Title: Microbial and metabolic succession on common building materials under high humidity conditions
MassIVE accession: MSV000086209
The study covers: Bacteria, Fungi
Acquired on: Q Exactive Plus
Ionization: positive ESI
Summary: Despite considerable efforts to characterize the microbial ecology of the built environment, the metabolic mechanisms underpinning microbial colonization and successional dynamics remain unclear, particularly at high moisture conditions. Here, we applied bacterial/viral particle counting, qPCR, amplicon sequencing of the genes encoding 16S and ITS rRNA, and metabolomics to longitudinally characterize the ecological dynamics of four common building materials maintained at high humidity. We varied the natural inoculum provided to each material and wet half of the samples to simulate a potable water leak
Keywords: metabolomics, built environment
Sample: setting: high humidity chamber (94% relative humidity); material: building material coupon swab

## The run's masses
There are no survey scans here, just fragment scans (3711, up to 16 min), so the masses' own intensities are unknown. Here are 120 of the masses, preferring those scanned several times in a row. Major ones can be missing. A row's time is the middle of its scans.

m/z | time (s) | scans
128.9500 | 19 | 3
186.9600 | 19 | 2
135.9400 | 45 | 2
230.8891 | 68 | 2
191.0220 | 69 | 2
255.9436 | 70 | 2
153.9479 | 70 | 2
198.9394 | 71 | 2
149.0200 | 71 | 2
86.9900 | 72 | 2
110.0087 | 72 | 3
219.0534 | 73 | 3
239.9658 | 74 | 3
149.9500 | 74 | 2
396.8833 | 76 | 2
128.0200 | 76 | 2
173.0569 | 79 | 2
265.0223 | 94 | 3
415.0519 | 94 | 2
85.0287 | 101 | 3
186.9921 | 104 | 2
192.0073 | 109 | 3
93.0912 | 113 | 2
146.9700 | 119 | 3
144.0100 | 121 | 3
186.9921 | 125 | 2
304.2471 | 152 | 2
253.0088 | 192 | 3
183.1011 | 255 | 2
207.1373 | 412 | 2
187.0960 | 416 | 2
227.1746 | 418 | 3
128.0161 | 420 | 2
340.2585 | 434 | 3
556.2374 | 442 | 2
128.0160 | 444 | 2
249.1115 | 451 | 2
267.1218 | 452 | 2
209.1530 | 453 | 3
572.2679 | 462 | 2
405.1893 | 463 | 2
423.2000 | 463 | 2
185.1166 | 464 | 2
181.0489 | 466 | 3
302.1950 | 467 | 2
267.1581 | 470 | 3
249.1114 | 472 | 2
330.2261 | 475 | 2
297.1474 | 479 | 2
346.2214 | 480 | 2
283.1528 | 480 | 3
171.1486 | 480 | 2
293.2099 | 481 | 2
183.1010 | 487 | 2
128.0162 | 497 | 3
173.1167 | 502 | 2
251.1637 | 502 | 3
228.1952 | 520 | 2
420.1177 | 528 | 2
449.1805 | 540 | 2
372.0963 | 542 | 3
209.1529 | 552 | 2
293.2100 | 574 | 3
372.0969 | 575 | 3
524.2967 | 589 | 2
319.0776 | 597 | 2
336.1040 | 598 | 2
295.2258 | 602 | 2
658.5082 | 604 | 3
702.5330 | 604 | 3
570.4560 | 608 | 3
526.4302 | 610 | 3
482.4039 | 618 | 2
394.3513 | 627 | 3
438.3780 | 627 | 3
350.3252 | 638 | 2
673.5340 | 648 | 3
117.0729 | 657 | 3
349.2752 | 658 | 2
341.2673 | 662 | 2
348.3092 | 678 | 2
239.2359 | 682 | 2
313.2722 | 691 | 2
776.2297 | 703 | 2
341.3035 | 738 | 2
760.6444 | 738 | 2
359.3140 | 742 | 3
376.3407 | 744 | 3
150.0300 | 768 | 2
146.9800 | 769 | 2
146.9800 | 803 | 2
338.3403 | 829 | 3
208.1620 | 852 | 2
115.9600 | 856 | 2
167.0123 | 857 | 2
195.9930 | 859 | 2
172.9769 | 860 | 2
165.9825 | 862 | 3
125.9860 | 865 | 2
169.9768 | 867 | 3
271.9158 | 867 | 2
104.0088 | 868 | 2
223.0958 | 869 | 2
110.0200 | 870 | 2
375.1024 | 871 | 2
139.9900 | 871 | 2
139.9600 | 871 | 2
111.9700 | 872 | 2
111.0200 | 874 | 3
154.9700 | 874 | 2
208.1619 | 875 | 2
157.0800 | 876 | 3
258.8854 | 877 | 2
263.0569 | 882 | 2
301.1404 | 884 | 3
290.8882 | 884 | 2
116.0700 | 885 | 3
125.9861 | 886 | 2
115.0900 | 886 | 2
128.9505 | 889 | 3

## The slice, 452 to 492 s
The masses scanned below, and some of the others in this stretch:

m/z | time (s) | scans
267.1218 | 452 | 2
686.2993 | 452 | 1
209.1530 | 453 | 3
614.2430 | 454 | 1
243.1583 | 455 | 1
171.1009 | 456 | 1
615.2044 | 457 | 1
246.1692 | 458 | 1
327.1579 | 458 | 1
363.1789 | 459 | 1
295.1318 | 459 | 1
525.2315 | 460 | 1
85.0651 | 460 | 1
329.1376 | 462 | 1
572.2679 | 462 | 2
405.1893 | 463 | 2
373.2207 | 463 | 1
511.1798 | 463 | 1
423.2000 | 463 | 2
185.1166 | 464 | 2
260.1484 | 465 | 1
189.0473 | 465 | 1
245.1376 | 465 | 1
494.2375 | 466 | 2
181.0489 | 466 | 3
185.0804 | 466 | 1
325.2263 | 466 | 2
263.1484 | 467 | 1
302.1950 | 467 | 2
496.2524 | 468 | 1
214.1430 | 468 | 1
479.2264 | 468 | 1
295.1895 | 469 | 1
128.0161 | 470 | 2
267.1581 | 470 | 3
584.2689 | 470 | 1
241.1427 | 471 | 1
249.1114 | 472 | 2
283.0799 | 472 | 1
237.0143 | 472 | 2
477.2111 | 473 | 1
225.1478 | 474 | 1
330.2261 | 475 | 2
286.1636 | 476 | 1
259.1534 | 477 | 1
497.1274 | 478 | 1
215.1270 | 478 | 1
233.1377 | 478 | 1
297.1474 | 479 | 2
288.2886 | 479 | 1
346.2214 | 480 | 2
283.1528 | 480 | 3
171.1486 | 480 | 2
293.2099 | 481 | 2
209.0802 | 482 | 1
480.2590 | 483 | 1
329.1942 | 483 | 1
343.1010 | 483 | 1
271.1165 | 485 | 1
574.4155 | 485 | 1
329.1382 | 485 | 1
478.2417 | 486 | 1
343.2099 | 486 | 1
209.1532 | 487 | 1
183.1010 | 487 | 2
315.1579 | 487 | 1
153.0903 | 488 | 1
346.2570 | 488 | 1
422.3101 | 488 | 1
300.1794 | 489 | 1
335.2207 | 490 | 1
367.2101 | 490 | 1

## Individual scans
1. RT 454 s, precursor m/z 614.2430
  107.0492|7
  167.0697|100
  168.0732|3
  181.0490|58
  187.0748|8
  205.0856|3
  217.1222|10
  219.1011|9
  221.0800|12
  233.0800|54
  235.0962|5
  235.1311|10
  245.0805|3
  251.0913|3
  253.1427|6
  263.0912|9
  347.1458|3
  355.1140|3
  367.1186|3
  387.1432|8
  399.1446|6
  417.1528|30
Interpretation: Likely formula C28H36O14 ([M+NH4]+, ion C28H40NO14+).
Peak formulas, by exact mass: 107.0492 C7H7O+; 167.0697 C9H11O3+; 181.0490 C9H9O4+; 187.0748 C12H11O2+; 217.1222 C14H17O2+; 219.1011 C13H15O3+; 221.0800 C12H13O4+; 233.0800 C13H13O4+; 235.0962 C13H15O4+; 253.1427 C14H21O4+; 263.0912 C14H15O5+; 387.1432 C21H23O7+; 417.1528 C22H25O8+

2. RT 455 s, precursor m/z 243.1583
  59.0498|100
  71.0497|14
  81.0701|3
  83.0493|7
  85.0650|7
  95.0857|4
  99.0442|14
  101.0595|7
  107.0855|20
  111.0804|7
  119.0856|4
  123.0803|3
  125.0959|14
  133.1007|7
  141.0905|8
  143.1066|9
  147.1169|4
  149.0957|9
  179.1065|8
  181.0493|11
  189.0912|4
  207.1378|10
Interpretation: Ion formula C13H23O4+; adduct and structure open.
Peak formulas, by exact mass: 59.0498 C3H7O+; 71.0497 C4H7O+; 83.0493 C5H7O+; 85.0650 C5H9O+; 99.0442 C5H7O2+; 101.0595 C5H9O2+; 107.0855 C8H11+; 111.0804 C7H11O+; 125.0959 C8H13O+; 133.1007 C10H13+; 141.0905 C8H13O2+; 143.1066 C8H15O2+; 149.0957 C10H13O+; 179.1065 C11H15O2+; 207.1378 C13H19O2+ (2 H2O lost)

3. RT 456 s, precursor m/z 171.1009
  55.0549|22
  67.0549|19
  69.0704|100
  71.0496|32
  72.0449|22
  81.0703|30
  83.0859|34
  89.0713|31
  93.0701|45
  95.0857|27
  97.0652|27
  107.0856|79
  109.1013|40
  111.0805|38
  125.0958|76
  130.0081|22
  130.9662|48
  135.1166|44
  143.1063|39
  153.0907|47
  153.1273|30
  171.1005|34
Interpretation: Likely formula C9H14O3 ([M+H]+, ion C9H15O3+).
Structure candidates for C9H14O3 [M+H]+, most likely first: 4-hydroxybut-2-enyl 2-methylbut-2-enoate, CC=C(C)C(=O)OCC=CCO: 19%; Myrotheciumone A, CC1C2CC(=O)OC2CC1(C)O: 5%; other: 76%
Peak formulas, by exact mass: 55.0549 C4H7+; 67.0549 C5H7+; 69.0704 C5H9+; 71.0496 C4H7O+; 81.0703 C6H9+ (C3H6O3 lost); 83.0859 C6H11+ (C3H4O3 lost); 93.0701 C7H9+ (C2H6O3 lost); 95.0857 C7H11+ (C2H4O3 lost); 97.0652 C6H9O+ (C3H6O2 lost); 107.0856 C8H11+ (CH2O2 + H2O lost); 109.1013 C8H13+ (CH2O3 lost); 111.0805 C7H11O+ (C2H4O2 lost); 125.0958 C8H13O+ (CH2O2 lost); 143.1063 C8H15O2+ (CO lost); 153.0907 C9H13O2+ (H2O lost); 171.1005 precursor

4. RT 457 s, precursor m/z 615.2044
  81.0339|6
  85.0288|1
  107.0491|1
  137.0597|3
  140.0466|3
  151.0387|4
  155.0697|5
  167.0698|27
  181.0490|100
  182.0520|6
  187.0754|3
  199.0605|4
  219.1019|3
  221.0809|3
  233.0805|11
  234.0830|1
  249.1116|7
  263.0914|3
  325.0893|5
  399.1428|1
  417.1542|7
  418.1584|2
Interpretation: Likely formula C31H34O13 ([M+H]+, ion C31H35O13+).
Peak formulas, by exact mass: 81.0339 C5H5O+; 151.0387 C8H7O3+; 155.0697 C8H11O3+; 167.0698 C9H11O3+; 181.0490 C9H9O4+; 233.0805 C13H13O4+; 249.1116 C14H17O4+; 417.1542 C22H25O8+

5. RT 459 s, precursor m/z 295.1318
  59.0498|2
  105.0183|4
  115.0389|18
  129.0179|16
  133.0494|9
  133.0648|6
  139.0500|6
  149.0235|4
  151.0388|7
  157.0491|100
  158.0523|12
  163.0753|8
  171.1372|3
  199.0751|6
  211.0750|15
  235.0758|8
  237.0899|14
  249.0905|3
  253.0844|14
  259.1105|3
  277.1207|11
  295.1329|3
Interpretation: Ion formula probably C19H19O3+. Much of the strong signal is not assigned to this ion.

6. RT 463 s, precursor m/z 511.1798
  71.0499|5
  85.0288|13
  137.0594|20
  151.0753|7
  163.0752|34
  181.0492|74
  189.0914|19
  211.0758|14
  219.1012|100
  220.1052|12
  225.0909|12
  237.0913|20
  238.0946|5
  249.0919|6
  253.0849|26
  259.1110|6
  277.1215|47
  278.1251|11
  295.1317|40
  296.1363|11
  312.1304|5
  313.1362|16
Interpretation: Likely formula C24H30O12 ([M+H]+, ion C24H31O12+).
Peak formulas, by exact mass: 71.0499 C4H7O+; 85.0288 C4H5O2+; 137.0594 C8H9O2+; 151.0753 C9H11O2+; 163.0752 C10H11O2+; 181.0492 C9H9O4+; 189.0914 C12H13O2+; 211.0758 C14H11O2+; 219.1012 C13H15O3+; 225.0909 C15H13O2+; 237.0913 C16H13O2+; 249.0919 C17H13O2+; 253.0849 C16H13O3+; 259.1110 C19H15O+; 277.1215 C19H17O2+; 295.1317 C19H19O3+

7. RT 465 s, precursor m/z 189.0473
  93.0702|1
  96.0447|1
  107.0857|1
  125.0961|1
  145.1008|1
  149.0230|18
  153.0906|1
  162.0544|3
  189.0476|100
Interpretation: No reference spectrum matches. No confident formula.

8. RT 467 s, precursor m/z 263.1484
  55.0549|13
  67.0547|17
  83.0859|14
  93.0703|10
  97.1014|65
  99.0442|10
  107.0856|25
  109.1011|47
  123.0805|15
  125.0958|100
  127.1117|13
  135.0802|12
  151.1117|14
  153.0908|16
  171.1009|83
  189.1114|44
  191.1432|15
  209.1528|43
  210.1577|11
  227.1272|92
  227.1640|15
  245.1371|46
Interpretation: Likely the lipid MG 9:1;O2 (C12H22O6, [M+H]+).
Peak formulas, by exact mass: 55.0549 C4H7+; 67.0547 C5H7+; 83.0859 C6H11+; 93.0703 C7H9+; 97.1014 C7H13+; 99.0442 C5H7O2+; 107.0856 C8H11+; 109.1011 C8H13+; 123.0805 C8H11O+; 125.0958 C8H13O+; 127.1117 C8H15O+; 135.0802 C9H11O+; 151.1117 C10H15O+; 153.0908 C9H13O2+; 171.1009 C9H15O3+ (C3H8O3 lost); 189.1114 C9H17O4+ (C3H6O2 lost); 227.1272 C12H19O4+ (2 H2O lost); 245.1371 C12H21O5+ (H2O lost)

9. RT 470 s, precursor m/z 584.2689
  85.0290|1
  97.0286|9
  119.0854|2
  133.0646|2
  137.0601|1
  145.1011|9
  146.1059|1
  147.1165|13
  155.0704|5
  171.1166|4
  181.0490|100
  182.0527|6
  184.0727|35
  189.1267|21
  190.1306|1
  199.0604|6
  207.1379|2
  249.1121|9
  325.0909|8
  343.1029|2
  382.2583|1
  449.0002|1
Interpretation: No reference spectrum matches. Tentative formulas, best first: C28H42NO12+, score 0.55. The first would be C28H38O12 as [M+NH4]+. Assuming C28H42NO12+: peaks explained: 325.0909 C15H17O8+, 249.1121 C14H17O4+, 199.0604 C9H11O5+, 189.1267 C13H17O+, 181.0490 C9H9O4+, 155.0704 C8H11O3+, 147.1165 C11H15+, 145.1011 C11H13+, 97.0286 C5H5O2+.

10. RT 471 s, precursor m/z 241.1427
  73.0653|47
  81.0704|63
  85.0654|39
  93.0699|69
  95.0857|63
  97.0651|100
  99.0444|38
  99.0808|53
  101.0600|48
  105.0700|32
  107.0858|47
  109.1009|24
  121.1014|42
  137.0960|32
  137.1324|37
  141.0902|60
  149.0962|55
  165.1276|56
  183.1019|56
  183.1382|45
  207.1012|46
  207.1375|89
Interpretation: Likely formula C13H20O4 ([M+H]+, ion C13H21O4+).
Peak formulas, by exact mass: 73.0653 C4H9O+; 81.0704 C6H9+; 85.0654 C5H9O+; 93.0699 C7H9+; 95.0857 C7H11+; 97.0651 C6H9O+; 99.0444 C5H7O2+; 99.0808 C6H11O+; 101.0600 C5H9O2+; 105.0700 C8H9+; 107.0858 C8H11+; 109.1009 C8H13+; 121.1014 C9H13+; 137.0960 C9H13O+; 137.1324 C10H17+; 141.0902 C8H13O2+; 149.0962 C10H13O+ (C3H8O3 lost); 165.1276 C11H17O+ (C2H4O3 lost); 183.1019 C10H15O3+ (C3H6O lost); 183.1382 C11H19O2+ (C2H2O2 lost); 207.1012 C12H15O3+

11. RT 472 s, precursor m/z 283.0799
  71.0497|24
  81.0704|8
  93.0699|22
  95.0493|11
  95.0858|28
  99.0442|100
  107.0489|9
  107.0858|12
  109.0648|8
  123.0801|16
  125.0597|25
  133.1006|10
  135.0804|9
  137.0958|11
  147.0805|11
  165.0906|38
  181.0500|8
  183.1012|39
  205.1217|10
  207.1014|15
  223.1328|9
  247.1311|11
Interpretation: Ion formula probably C13H15O7+. This scan alone may not settle the call.
Peak formulas, by exact mass: 71.0497 C4H7O+; 81.0704 C6H9+; 93.0699 C7H9+; 95.0493 C6H7O+; 95.0858 C7H11+; 99.0442 C5H7O2+; 107.0489 C7H7O+; 107.0858 C8H11+; 109.0648 C7H9O+; 123.0801 C8H11O+; 125.0597 C7H9O2+; 133.1006 C10H13+; 135.0804 C9H11O+; 137.0958 C9H13O+; 147.0805 C10H11O+; 165.0906 C10H13O2+; 181.0500 C9H9O4+; 183.1012 C10H15O3+ (C3O4 lost)

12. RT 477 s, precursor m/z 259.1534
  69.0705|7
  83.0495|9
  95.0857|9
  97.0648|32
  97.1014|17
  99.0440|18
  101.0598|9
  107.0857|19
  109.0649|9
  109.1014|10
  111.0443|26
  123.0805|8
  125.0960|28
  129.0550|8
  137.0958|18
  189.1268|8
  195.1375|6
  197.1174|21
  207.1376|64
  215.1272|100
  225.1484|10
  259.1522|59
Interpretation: Ion formula C13H23O5+; adduct and structure open.
Structure candidates, most likely first: bis(2-hydroxyethyl) nonanedioate, O=C(CCCCCCCC(=O)OCCO)OCCO as [M+H-H2O]+: 24%; 1,4,7-trioxacyclohexadecane-8,16-dione, O=C1CCCCCCCC(=O)OCCOCCO1 as [M+H]+: 16%; 9-[2-(2-hydroxyethoxy)ethoxy]-9-oxononanoic acid, O=C(O)CCCCCCCC(=O)OCCOCCO as [M+H-H2O]+: 7%; other: 53%
Peak formulas, by exact mass: 69.0705 C5H9+; 83.0495 C5H7O+; 95.0857 C7H11+; 97.0648 C6H9O+; 97.1014 C7H13+; 99.0440 C5H7O2+; 101.0598 C5H9O2+; 107.0857 C8H11+; 109.0649 C7H9O+; 109.1014 C8H13+; 111.0443 C6H7O2+; 123.0805 C8H11O+; 125.0960 C8H13O+; 129.0550 C6H9O3+; 137.0958 C9H13O+; 195.1375 C12H19O2+ (CH2O2 + H2O lost); 197.1174 C11H17O3+ (C2H6O2 lost); 215.1272 C11H19O4+ (C2H4O lost); 259.1522 precursor

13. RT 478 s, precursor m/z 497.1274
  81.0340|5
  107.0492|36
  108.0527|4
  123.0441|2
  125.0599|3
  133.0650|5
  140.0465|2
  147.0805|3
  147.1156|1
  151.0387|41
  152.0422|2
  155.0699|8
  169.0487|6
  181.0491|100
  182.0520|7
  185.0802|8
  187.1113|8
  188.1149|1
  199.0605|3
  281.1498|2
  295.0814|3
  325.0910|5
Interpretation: Tentatively COc1cc(C(=O)OCC2OC(Oc3cc(C(=O)O)ccc3O)C(O)C(O)C2O)cc(OC)c1O or a related isomer (C22H24O13, [M+H]+).
Peak formulas, by exact mass: 81.0340 C5H5O+; 107.0492 C7H7O+; 133.0650 C9H9O+; 151.0387 C8H7O3+; 155.0699 C8H11O3+; 169.0487 C8H9O4+; 181.0491 C9H9O4+; 185.0802 C9H13O4+; 187.1113 C13H15O+; 325.0910 C15H17O8+

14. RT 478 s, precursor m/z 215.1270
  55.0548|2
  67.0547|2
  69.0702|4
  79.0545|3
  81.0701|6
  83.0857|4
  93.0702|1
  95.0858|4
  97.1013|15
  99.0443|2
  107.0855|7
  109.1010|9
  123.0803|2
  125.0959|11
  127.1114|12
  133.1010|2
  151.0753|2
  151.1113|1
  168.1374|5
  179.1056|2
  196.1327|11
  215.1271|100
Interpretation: Ion formula C11H19O4+; adduct and structure open.
Peak formulas, by exact mass: 55.0548 C4H7+; 67.0547 C5H7+; 69.0702 C5H9+; 79.0545 C6H7+; 81.0701 C6H9+; 83.0857 C6H11+; 93.0702 C7H9+; 95.0858 C7H11+; 97.1013 C7H13+; 99.0443 C5H7O2+; 107.0855 C8H11+; 109.1010 C8H13+; 123.0803 C8H11O+ (C3H8O3 lost); 125.0959 C8H13O+ (C3H6O3 lost); 127.1114 C8H15O+ (C3H4O3 lost); 133.1010 C10H13+; 151.0753 C9H11O2+; 151.1113 C10H15O+ (CH2O2 + H2O lost); 179.1056 C11H15O2+ (2 H2O lost); 215.1271 precursor

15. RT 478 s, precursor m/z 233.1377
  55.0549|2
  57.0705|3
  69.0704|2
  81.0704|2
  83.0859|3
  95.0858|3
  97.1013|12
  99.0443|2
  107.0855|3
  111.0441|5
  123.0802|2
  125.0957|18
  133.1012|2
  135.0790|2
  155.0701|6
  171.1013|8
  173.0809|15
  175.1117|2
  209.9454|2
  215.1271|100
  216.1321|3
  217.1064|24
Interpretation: Likely formula C11H20O5 ([M+H]+, ion C11H21O5+).
Peak formulas, by exact mass: 97.1013 C7H13+; 111.0441 C6H7O2+; 125.0957 C8H13O+; 155.0701 C8H11O3+; 171.1013 C9H15O3+ (C2H6O2 lost); 173.0809 C8H13O4+ (C3H8O lost); 215.1271 C11H19O4+ (H2O lost); 217.1064 C10H17O5+ (CH4 lost)

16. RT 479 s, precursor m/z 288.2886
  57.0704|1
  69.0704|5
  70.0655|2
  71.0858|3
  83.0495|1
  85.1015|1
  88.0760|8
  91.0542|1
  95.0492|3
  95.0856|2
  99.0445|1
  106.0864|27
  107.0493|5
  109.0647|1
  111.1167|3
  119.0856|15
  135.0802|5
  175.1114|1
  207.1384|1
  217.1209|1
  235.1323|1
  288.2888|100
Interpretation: Ion formula C17H38NO2+; adduct and structure open.
Peak formulas, by exact mass: 57.0704 C4H9+; 69.0704 C5H9+; 70.0655 C4H8N+; 71.0858 C5H11+; 88.0760 C4H10NO+; 95.0856 C7H11+; 106.0864 C4H12NO2+; 111.1167 C8H15+; 288.2888 precursor

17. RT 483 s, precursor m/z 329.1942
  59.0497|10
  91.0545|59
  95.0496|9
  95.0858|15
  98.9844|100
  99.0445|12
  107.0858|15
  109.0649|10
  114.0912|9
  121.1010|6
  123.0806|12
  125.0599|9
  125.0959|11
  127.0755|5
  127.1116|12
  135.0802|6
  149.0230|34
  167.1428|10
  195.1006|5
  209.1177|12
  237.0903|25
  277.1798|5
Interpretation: Ion formula probably C17H29O6+. This spectrum alone may not be enough to confirm it.
Peak formulas, by exact mass: 59.0497 C3H7O+; 91.0545 C7H7+; 95.0496 C6H7O+; 95.0858 C7H11+; 99.0445 C5H7O2+; 107.0858 C8H11+; 109.0649 C7H9O+; 121.1010 C9H13+; 123.0806 C8H11O+; 125.0599 C7H9O2+; 125.0959 C8H13O+; 127.0755 C7H11O2+; 127.1116 C8H15O+; 135.0802 C9H11O+; 149.0230 C8H5O3+; 167.1428 C11H19O+; 195.1006 C11H15O3+; 209.1177 C12H17O3+

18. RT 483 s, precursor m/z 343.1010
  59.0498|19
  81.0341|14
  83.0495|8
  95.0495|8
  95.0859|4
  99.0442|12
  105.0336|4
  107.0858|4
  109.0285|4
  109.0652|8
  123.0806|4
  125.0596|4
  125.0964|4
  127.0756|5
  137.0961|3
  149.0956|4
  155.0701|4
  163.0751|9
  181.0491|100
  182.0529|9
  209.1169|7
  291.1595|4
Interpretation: Ion formula C15H19O9+; adduct and structure open.
Structure candidates for C15H20O10 [M+H-H2O]+, most likely first: COc1cc(C(=O)OCC2OC(O)C(O)C(O)C2O)cc(OC)c1O: 16%; Benzoic acid + 1O, 2MeO, O-Hex, COc1cc(C(=O)OC2OC(CO)C(O)C(O)C2O)cc(OC)c1O: 4%; other: 80%
Peak formulas, by exact mass: 59.0498 C3H7O+; 81.0341 C5H5O+; 83.0495 C5H7O+; 95.0495 C6H7O+; 99.0442 C5H7O2+; 105.0336 C7H5O+; 109.0652 C7H9O+; 123.0806 C8H11O+; 125.0964 C8H13O+; 127.0756 C7H11O2+; 155.0701 C8H11O3+; 163.0751 C10H11O2+; 181.0491 C9H9O4+; 209.1169 C12H17O3+

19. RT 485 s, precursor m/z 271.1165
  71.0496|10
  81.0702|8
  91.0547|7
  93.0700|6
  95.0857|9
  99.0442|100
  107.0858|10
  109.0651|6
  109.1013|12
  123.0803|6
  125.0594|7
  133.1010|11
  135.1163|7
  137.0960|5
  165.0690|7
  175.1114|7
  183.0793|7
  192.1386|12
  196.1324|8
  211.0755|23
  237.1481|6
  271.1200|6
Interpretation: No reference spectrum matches. Tentative formulas, best first: C13H19O6+, score 0.50. The first would be C13H18O6 as [M+H]+. Assuming C13H19O6+: fragment formulas: 175.1114 C12H15O+, 137.0960 C9H13O+, 135.1163 C10H15+, 133.1010 C10H13+, 125.0594 C7H9O2+, 123.0803 C8H11O+, 109.1013 C8H13+, 109.0651 C7H9O+, 107.0858 C8H11+, 99.0442 C5H7O2+, 95.0857 C7H11+, 93.0700 C7H9+, 91.0547 C7H7+, 81.0702 C6H9+, 71.0496 C4H7O+.

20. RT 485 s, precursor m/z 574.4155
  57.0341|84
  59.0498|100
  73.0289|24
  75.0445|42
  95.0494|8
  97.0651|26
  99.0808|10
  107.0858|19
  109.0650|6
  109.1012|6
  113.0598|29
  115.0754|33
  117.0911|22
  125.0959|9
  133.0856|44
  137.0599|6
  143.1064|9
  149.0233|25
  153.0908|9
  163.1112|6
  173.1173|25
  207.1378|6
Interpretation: Ion formula probably C27H60NO11+. This spectrum alone may not be enough to confirm it.
Peak formulas, by exact mass: 57.0341 C3H5O+; 59.0498 C3H7O+; 73.0289 C3H5O2+; 75.0445 C3H7O2+; 95.0494 C6H7O+; 97.0651 C6H9O+; 99.0808 C6H11O+; 107.0858 C8H11+; 109.0650 C7H9O+; 109.1012 C8H13+; 113.0598 C6H9O2+; 115.0754 C6H11O2+; 117.0911 C6H13O2+; 125.0959 C8H13O+; 133.0856 C6H13O3+; 137.0599 C8H9O2+; 143.1064 C8H15O2+; 149.0233 C8H5O3+; 153.0908 C9H13O2+; 163.1112 C11H15O+; 173.1173 C9H17O3+; 207.1378 C13H19O2+

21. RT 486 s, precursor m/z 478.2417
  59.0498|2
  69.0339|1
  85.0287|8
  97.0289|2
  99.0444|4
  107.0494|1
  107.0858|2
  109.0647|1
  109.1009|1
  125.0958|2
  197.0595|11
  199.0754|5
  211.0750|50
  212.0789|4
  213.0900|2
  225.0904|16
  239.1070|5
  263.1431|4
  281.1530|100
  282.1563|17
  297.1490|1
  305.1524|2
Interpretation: Likely formula C25H32O8 ([M+NH4]+, ion C25H36NO8+).
Peak formulas, by exact mass: 85.0287 C4H5O2+; 197.0595 C13H9O2+; 199.0754 C13H11O2+; 211.0750 C14H11O2+; 225.0904 C15H13O2+; 239.1070 C16H15O2+; 281.1530 C19H21O2+

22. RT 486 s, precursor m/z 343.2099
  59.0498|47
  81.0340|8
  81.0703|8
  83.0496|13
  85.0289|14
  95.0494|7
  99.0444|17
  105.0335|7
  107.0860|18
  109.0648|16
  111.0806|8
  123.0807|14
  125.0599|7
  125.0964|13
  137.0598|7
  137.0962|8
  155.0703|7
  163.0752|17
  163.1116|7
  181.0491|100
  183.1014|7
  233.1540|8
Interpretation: Likely formula C18H30O6 ([M+H]+, ion C18H31O6+).
Peak formulas, by exact mass: 59.0498 C3H7O+; 81.0340 C5H5O+; 81.0703 C6H9+; 83.0496 C5H7O+; 85.0289 C4H5O2+; 95.0494 C6H7O+; 99.0444 C5H7O2+; 105.0335 C7H5O+; 107.0860 C8H11+; 109.0648 C7H9O+; 111.0806 C7H11O+; 123.0807 C8H11O+; 125.0599 C7H9O2+; 125.0964 C8H13O+; 137.0598 C8H9O2+; 137.0962 C9H13O+; 155.0703 C8H11O3+; 163.0752 C10H11O2+; 163.1116 C11H15O+; 181.0491 C9H9O4+; 183.1014 C10H15O3+; 233.1540 C15H21O2+

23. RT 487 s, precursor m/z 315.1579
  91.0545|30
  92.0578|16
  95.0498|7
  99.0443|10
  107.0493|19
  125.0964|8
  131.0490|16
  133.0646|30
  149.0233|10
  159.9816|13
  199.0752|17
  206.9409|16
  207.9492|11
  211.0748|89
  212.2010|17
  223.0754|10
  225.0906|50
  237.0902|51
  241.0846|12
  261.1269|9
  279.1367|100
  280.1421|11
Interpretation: Likely formula C19H22O4 ([M+H]+, ion C19H23O4+).
Structure candidates for C19H22O4 [M+H]+, most likely first: Oc1ccc2cc1Oc1ccc(cc1)CCC(O)CC(O)CC2: 19%; Oc1ccc2cc1Oc1ccc(cc1)C(O)CC(O)CCCC2: 3%; other: 78%
Peak formulas, by exact mass: 91.0545 C7H7+; 95.0498 C6H7O+; 99.0443 C5H7O2+; 107.0493 C7H7O+; 125.0964 C8H13O+; 131.0490 C9H7O+; 133.0646 C9H9O+; 149.0233 C8H5O3+; 199.0752 C13H11O2+; 211.0748 C14H11O2+; 225.0906 C15H13O2+ (C4H10O2 lost); 237.0902 C16H13O2+; 241.0846 C15H13O3+ (C4H10O lost); 261.1269 C19H17O+ (3 H2O lost); 279.1367 C19H19O2+ (2 H2O lost)

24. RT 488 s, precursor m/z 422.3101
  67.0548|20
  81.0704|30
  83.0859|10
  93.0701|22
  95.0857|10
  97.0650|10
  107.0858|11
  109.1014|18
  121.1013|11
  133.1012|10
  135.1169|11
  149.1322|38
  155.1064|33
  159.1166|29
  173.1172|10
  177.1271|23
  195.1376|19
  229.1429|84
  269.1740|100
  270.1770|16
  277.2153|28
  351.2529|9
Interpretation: Ion formula probably C21H44NO7+.
Peak formulas, by exact mass: 67.0548 C5H7+; 81.0704 C6H9+; 83.0859 C6H11+; 93.0701 C7H9+; 95.0857 C7H11+; 97.0650 C6H9O+; 107.0858 C8H11+; 109.1014 C8H13+; 121.1013 C9H13+; 133.1012 C10H13+; 135.1169 C10H15+; 149.1322 C11H17+; 155.1064 C9H15O2+; 159.1166 C12H15+; 173.1172 C9H17O3+; 177.1271 C12H17O+; 195.1376 C12H19O2+; 229.1429 C12H21O4+; 277.2153 C18H29O2+; 351.2529 C21H35O4+

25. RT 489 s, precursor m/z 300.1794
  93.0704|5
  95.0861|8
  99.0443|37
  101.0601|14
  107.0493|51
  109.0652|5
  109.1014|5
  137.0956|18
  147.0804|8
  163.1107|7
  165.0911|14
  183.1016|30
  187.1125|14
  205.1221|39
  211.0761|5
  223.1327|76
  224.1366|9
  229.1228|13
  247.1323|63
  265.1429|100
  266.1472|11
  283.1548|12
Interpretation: Ion formula C15H26NO5+; adduct and structure open.
Peak formulas, by exact mass: 93.0704 C7H9+; 95.0861 C7H11+; 99.0443 C5H7O2+; 101.0601 C5H9O2+; 107.0493 C7H7O+; 109.0652 C7H9O+; 109.1014 C8H13+; 137.0956 C9H13O+; 147.0804 C10H11O+; 163.1107 C11H15O+; 165.0911 C10H13O2+; 183.1016 C10H15O3+; 187.1125 C13H15O+; 205.1221 C13H17O2+; 223.1327 C13H19O3+ (C2H7NO2 lost); 229.1228 C15H17O2+; 247.1323 C15H19O3+ (2 H2O + NH3 lost); 265.1429 C15H21O4+ (H2O + NH3 lost); 283.1548 C15H23O5+ (NH3 lost)

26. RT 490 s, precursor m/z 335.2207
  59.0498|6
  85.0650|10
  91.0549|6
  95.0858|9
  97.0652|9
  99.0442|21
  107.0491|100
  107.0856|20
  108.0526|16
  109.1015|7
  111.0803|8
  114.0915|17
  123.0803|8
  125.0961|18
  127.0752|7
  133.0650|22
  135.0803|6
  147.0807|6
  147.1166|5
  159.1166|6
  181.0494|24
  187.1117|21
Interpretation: Likely formula C20H30O4 ([M+H]+, ion C20H31O4+).
Peak formulas, by exact mass: 59.0498 C3H7O+; 85.0650 C5H9O+; 91.0549 C7H7+; 95.0858 C7H11+; 97.0652 C6H9O+; 99.0442 C5H7O2+; 107.0491 C7H7O+; 107.0856 C8H11+; 109.1015 C8H13+; 111.0803 C7H11O+; 123.0803 C8H11O+; 125.0961 C8H13O+; 127.0752 C7H11O2+; 133.0650 C9H9O+; 135.0803 C9H11O+; 147.0807 C10H11O+; 147.1166 C11H15+; 159.1166 C12H15+; 181.0494 C9H9O4+; 187.1117 C13H15O+

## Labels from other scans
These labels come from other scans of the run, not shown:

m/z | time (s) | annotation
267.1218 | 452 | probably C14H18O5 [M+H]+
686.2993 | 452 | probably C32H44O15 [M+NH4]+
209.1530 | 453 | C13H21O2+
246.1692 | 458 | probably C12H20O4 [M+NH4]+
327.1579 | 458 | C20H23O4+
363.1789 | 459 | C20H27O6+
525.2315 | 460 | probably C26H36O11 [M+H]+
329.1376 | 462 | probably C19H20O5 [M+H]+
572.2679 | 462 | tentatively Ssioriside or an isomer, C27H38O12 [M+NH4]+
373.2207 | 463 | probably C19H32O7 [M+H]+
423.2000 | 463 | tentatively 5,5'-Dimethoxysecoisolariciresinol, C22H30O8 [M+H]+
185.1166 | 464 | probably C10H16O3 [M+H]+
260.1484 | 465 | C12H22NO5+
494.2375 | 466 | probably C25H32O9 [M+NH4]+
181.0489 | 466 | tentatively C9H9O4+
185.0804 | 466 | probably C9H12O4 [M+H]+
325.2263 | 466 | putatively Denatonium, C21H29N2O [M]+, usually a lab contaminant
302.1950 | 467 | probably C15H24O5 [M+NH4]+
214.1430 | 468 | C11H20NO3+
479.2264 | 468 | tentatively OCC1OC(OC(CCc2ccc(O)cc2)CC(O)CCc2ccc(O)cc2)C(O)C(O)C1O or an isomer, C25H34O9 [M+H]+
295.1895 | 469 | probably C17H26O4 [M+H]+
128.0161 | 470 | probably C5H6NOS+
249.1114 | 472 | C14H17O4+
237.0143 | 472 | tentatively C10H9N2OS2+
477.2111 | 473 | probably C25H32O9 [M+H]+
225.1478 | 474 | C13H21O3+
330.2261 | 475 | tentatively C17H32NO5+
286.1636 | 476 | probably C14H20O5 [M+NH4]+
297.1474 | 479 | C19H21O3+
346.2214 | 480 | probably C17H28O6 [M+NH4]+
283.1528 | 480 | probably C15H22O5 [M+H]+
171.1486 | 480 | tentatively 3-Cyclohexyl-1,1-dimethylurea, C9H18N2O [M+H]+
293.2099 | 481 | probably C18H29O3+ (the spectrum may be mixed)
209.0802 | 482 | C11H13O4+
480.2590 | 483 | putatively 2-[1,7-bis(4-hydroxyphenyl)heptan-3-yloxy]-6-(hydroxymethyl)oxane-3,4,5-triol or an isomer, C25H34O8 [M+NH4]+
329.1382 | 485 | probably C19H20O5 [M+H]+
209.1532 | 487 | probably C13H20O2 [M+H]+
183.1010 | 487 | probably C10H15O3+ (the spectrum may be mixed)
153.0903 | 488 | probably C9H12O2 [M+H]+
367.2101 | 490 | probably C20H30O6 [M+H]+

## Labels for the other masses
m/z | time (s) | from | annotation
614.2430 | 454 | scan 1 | probably C28H36O14 [M+NH4]+
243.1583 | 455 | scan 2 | C13H23O4+
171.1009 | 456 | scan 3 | probably C9H14O3 [M+H]+
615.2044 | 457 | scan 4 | probably C31H34O13 [M+H]+
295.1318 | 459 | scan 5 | tentatively C19H19O3+ (the spectrum may be mixed)
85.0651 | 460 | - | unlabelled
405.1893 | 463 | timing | probably [M+H-H2O]+ of the molecule that gives 423.2000 (tentatively 5,5'-Dimethoxysecoisolariciresinol)
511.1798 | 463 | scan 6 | probably C24H30O12 [M+H]+
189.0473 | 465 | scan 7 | unlabelled
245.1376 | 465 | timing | probably [M+H-H2O]+ of the molecule that gives 263.1484 (likely MG 9:1;O2)
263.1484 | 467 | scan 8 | likely MG 9:1;O2, C12H22O6 [M+H]+
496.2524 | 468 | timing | probably [M+NH4]+ of the molecule that gives 479.2264 (C25H34O9)
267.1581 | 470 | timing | probably [M+H-H2O]+ of the molecule that gives 302.1950 (C15H24O5)
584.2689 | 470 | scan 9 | unlabelled
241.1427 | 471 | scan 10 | probably C13H20O4 [M+H]+
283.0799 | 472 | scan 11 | tentatively C13H15O7+
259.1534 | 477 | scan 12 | C13H23O5+
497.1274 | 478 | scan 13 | tentatively COc1cc(C(=O)OCC2OC(Oc3cc(C(=O)O)ccc3O)C(O)C(O)C2O)cc(OC)c1O or an isomer, C22H24O13 [M+H]+
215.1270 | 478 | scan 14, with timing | probably [M+H-H2O]+ of the molecule that gives 233.1377 (C11H20O5)
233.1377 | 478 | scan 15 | probably C11H20O5 [M+H]+
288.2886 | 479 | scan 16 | C17H38NO2+
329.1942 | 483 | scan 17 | tentatively C17H29O6+
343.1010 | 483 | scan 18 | C15H19O9+
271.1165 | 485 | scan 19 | unlabelled
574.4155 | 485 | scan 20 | tentatively C27H60NO11+
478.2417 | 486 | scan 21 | probably C25H32O8 [M+NH4]+
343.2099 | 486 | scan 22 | probably C18H30O6 [M+H]+
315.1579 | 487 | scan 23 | probably C19H22O4 [M+H]+
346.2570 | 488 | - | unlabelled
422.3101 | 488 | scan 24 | tentatively C21H44NO7+
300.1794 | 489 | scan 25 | C15H26NO5+
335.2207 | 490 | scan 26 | probably C20H30O4 [M+H]+

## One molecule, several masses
- At 463 s, 2 masses probably come from one molecule, tentatively 5,5'-Dimethoxysecoisolariciresinol (C22H30O8): 423.2000 [M+H]+ and 405.1893 [M+H-H2O]+.
- At 467 s, 2 masses probably come from one molecule, likely MG 9:1;O2 (C12H22O6): 263.1484 [M+H]+ and 245.1376 [M+H-H2O]+.
- At 467 s, 2 masses probably come from one molecule, C15H24O5: 302.1950 [M+NH4]+ and 267.1581 [M+H-H2O]+.
- At 468 s, 2 masses probably come from one molecule, tentatively OCC1OC(OC(CCc2ccc(O)cc2)CC(O)CCc2ccc(O)cc2)C(O)C(O)C1O or an isomer (C25H34O9): 479.2264 [M+H]+ and 496.2524 [M+NH4]+.
- At 478 s, 2 masses probably come from one molecule, C11H20O5: 233.1377 [M+H]+ and 215.1270 [M+H-H2O]+.